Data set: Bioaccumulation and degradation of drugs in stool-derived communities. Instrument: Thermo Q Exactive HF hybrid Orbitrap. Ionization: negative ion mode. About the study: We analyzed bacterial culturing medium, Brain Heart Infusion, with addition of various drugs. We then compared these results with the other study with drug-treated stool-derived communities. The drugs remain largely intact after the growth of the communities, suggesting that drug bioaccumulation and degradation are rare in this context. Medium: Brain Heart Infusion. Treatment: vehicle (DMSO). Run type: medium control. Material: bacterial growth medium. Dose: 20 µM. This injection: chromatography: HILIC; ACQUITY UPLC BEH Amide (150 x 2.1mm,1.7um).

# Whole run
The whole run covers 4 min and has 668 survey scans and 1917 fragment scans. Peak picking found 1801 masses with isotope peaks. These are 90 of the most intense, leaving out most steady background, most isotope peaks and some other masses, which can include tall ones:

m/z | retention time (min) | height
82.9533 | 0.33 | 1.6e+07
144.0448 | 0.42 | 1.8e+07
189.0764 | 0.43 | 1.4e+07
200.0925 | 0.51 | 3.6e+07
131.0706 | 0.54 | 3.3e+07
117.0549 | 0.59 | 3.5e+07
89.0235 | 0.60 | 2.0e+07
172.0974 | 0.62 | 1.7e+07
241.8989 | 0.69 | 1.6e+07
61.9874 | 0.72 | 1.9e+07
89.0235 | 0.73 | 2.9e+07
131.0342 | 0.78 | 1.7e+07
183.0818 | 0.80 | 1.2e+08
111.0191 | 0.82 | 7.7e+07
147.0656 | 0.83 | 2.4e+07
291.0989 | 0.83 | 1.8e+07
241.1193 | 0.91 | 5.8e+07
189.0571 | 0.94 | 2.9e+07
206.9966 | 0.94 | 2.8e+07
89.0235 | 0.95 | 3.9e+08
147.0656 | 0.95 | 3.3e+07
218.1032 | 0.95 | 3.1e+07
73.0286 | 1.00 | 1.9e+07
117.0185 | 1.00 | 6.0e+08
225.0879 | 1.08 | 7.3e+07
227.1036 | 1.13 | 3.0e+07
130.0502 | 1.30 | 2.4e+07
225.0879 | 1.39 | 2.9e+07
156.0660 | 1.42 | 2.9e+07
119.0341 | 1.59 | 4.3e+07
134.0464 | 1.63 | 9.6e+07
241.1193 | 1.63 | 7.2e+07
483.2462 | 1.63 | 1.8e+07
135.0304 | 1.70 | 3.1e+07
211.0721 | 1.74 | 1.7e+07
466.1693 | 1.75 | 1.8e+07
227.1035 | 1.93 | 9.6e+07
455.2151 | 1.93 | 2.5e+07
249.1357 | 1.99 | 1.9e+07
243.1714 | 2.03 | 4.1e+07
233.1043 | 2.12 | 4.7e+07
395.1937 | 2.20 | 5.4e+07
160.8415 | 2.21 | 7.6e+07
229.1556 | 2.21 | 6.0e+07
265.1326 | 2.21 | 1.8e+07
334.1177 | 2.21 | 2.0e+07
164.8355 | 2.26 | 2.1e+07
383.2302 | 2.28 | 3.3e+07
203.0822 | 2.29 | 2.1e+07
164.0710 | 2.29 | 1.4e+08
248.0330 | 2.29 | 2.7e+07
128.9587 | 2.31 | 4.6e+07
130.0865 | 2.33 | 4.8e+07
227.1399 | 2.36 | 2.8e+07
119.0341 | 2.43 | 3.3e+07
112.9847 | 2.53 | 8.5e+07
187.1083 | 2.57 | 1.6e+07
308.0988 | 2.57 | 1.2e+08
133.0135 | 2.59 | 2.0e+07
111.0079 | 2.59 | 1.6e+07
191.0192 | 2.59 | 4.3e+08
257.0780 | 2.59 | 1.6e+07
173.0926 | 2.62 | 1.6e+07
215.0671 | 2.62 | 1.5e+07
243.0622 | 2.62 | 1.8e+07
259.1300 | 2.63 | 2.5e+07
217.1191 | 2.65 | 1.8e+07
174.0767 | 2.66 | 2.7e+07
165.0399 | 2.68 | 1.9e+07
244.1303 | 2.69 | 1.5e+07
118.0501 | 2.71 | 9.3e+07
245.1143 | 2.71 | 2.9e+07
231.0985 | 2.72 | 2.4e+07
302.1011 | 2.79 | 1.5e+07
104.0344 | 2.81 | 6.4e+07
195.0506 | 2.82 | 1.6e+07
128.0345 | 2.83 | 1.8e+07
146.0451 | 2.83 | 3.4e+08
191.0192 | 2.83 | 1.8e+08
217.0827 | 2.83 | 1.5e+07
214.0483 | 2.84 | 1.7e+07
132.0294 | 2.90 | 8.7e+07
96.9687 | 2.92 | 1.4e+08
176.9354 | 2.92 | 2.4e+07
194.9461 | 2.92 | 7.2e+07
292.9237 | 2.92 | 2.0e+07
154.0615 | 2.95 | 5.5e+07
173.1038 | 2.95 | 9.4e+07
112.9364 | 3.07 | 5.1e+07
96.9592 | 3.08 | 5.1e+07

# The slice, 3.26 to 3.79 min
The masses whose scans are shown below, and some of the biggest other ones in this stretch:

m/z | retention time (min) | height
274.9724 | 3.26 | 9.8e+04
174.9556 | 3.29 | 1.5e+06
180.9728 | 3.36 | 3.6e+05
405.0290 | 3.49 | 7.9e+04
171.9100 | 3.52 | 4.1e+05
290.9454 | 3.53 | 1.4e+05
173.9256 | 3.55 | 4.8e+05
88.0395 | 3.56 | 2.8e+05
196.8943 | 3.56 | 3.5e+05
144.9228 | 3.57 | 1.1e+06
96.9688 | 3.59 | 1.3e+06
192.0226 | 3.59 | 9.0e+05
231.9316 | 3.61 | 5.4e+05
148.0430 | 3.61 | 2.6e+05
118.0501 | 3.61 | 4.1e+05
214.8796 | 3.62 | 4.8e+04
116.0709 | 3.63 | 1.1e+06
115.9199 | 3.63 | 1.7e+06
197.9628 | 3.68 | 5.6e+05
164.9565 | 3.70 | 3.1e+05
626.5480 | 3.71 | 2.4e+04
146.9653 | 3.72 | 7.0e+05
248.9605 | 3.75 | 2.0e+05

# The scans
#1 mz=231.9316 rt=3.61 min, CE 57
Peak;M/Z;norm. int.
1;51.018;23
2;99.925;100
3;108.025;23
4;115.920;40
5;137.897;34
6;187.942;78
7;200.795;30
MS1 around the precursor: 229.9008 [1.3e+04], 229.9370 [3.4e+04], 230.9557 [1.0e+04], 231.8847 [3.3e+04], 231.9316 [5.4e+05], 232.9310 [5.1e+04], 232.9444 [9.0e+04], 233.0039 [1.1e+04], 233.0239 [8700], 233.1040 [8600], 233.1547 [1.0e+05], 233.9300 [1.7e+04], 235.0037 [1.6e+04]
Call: Likely inorganic or metal-containing ion. Estimated probability 0.80.

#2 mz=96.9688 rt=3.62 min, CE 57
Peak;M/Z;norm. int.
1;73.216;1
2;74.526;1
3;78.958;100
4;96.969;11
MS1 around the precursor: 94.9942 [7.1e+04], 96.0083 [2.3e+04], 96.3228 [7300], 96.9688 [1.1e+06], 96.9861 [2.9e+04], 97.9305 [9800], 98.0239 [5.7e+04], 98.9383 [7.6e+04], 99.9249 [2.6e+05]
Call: Tentative composition CH2ClO3-. This scan alone may not settle the call. Estimated probability 0.79.
Peaks:
78.958 CClO2- (H2O lost)
96.969 precursor

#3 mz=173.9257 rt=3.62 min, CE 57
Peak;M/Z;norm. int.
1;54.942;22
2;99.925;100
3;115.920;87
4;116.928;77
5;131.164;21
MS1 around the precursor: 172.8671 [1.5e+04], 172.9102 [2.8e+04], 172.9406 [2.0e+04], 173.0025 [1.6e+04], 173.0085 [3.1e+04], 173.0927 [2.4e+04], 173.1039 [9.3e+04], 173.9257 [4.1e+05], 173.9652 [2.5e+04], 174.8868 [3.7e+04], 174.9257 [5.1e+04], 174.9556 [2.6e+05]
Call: Likely metal adduct ion. Estimated probability 0.86.

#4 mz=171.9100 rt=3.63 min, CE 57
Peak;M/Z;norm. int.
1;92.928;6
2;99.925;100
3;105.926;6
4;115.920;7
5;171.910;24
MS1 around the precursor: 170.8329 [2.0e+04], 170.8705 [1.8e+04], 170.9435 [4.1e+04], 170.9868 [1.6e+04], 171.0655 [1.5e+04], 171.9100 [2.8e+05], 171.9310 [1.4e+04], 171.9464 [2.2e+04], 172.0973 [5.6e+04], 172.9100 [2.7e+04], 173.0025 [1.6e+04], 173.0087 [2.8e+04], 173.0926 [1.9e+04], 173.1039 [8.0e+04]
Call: Likely inorganic or metal-containing ion. Estimated probability 0.65.

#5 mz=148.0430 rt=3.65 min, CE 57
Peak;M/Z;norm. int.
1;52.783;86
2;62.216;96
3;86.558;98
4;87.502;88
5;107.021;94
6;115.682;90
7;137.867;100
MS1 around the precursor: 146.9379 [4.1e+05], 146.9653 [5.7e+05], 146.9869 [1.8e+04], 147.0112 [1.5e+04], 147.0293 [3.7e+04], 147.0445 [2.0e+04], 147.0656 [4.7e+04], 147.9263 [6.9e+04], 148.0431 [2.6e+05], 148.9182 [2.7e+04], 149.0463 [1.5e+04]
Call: Tentative composition C5H8NO4-. What was isolated is the M+2 isotope of that ion.

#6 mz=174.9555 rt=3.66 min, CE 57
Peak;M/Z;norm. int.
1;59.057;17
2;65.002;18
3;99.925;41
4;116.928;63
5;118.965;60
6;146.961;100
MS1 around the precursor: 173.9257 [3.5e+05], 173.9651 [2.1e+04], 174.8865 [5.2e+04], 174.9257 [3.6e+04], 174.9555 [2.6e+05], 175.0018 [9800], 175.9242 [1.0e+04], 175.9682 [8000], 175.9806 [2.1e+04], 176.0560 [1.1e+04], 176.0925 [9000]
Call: Likely inorganic or metal-containing ion. Estimated probability 0.80.

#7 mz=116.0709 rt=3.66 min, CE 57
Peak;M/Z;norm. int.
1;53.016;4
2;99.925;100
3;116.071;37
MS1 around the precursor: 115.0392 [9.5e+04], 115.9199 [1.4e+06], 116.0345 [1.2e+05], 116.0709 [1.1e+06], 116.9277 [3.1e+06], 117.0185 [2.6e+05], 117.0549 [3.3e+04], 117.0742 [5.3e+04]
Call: The ion is C5H10NO2-. This scan alone may not settle the call. The spectrum may be mixed.

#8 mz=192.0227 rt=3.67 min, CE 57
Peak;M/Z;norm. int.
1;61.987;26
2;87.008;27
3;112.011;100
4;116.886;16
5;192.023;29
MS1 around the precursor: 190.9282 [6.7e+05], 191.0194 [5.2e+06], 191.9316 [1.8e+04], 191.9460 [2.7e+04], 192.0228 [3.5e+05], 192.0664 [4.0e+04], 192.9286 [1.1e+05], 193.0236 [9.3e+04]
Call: The ion is C6H7O7-. What was isolated is the M+1 isotope of that ion.

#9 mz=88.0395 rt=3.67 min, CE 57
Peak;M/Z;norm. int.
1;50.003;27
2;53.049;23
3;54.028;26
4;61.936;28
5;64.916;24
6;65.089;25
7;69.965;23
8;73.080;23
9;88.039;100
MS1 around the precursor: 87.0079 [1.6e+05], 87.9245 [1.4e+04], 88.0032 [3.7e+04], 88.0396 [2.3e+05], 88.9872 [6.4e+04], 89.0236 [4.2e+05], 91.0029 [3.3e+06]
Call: Tentative composition C3H6NO2-. Possibly formed in the source. Some main peaks are unassigned, so the spectrum may be mixed.

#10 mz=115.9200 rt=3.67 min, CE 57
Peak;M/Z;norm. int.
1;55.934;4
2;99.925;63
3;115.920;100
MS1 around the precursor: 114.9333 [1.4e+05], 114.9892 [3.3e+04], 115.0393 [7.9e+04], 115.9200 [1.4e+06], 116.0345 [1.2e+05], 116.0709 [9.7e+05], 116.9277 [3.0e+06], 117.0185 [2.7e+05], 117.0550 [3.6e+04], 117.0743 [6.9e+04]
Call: Likely inorganic or metal-containing ion. This scan alone may not settle the call. Estimated probability 0.78.

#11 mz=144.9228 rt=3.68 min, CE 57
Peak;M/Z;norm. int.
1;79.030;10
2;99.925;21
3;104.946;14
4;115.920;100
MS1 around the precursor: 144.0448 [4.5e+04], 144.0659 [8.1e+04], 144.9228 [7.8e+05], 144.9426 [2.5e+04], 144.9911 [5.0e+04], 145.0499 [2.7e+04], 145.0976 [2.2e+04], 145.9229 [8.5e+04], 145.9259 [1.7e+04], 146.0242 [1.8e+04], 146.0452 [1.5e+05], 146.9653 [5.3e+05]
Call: Probably not a sample metabolite as such: iron adduct ion, FeC2HO4-. This scan alone may not settle the call. Estimated probability 0.91.

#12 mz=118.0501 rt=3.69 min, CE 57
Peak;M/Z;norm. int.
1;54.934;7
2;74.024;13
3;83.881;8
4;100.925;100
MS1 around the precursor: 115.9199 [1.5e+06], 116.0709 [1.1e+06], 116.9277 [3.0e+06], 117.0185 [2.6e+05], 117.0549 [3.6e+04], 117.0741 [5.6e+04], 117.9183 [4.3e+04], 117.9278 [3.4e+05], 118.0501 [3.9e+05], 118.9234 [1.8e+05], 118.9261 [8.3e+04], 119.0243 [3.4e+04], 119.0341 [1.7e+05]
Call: Tentative composition C4H8NO3-. The spectrum may be mixed.

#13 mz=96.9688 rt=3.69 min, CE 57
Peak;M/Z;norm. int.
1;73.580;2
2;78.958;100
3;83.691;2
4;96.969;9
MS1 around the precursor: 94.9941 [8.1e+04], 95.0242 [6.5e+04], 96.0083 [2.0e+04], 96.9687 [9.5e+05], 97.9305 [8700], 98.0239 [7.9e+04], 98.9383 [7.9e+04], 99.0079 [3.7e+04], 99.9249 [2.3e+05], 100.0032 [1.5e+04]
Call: Tentative composition CH2ClO3-. This scan alone may not settle the call. Estimated probability 0.79.
Peaks:
78.958 CClO2- (H2O lost)
96.969 precursor

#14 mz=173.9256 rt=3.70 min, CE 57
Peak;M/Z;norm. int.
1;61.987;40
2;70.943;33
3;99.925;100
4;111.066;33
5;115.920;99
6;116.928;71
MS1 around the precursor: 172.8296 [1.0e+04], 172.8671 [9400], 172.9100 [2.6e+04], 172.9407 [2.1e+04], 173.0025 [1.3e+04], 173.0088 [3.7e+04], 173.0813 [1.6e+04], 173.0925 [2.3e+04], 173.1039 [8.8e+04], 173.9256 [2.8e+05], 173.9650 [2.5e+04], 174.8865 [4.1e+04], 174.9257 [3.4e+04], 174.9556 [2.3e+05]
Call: Likely metal adduct ion. Estimated probability 0.86.

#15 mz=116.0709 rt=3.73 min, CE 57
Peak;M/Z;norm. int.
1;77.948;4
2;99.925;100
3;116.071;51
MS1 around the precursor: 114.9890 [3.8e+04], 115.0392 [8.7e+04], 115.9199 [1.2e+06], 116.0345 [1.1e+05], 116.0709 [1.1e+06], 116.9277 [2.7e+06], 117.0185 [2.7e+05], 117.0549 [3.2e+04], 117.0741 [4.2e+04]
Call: The ion is C5H10NO2-. This scan alone may not settle the call. The spectrum may be mixed.

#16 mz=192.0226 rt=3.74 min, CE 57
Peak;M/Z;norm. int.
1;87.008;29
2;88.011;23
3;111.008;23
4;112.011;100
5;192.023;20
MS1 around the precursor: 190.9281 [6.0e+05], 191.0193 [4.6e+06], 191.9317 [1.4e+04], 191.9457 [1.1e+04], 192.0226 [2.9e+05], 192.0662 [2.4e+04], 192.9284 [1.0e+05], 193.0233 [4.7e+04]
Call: Tentative composition C6H7O7-. What was isolated is the M+1 isotope of that ion.

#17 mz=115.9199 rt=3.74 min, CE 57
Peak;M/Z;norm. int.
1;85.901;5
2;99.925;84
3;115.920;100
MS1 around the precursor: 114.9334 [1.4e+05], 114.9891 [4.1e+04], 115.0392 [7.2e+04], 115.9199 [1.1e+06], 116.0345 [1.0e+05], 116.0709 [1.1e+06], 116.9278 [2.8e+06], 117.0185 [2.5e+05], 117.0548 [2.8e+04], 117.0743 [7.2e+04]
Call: Likely inorganic or metal-containing ion. This scan alone may not settle the call. Estimated probability 0.78. The spectrum may be mixed.

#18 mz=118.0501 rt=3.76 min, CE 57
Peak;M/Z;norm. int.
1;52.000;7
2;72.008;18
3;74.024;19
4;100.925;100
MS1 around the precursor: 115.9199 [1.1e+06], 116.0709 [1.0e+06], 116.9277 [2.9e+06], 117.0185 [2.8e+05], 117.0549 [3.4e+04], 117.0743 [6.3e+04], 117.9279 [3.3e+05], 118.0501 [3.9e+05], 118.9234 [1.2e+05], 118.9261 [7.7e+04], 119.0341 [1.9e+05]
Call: The ion is C4H8NO3-. The spectrum may be mixed.

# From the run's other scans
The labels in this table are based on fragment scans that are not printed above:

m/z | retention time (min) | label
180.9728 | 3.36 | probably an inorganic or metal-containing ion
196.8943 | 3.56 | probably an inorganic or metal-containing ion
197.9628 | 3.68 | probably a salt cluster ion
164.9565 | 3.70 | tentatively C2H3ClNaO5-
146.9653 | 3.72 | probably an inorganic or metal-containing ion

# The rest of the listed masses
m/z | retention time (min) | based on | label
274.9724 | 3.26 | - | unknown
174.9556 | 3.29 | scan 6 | probably an inorganic or metal-containing ion
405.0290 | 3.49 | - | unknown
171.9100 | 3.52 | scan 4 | probably an inorganic or metal-containing ion
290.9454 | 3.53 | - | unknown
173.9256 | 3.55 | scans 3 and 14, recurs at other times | probably a metal adduct ion (perhaps background, or a peak's tail)
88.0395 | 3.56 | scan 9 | tentatively C3H6NO2- (the spectrum may be mixed)
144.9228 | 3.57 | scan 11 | probably an iron adduct ion
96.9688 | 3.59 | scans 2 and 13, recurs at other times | tentatively CH2ClO3- (perhaps background, or a peak's tail)
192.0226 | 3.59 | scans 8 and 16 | perhaps an isotope peak of C6H7O7-
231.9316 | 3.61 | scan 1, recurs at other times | probably an inorganic or metal-containing ion (perhaps background, or a peak's tail)
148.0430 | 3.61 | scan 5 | perhaps an isotope peak of C5H8NO4-
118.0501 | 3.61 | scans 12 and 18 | tentatively C4H8NO3- (the spectrum may be mixed)
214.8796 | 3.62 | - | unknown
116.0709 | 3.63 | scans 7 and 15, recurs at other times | probably C5H10NO2- (the spectrum may be mixed) (perhaps background, or a peak's tail)
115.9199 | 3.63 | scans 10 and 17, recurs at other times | probably an inorganic or metal-containing ion (perhaps background, or a peak's tail)
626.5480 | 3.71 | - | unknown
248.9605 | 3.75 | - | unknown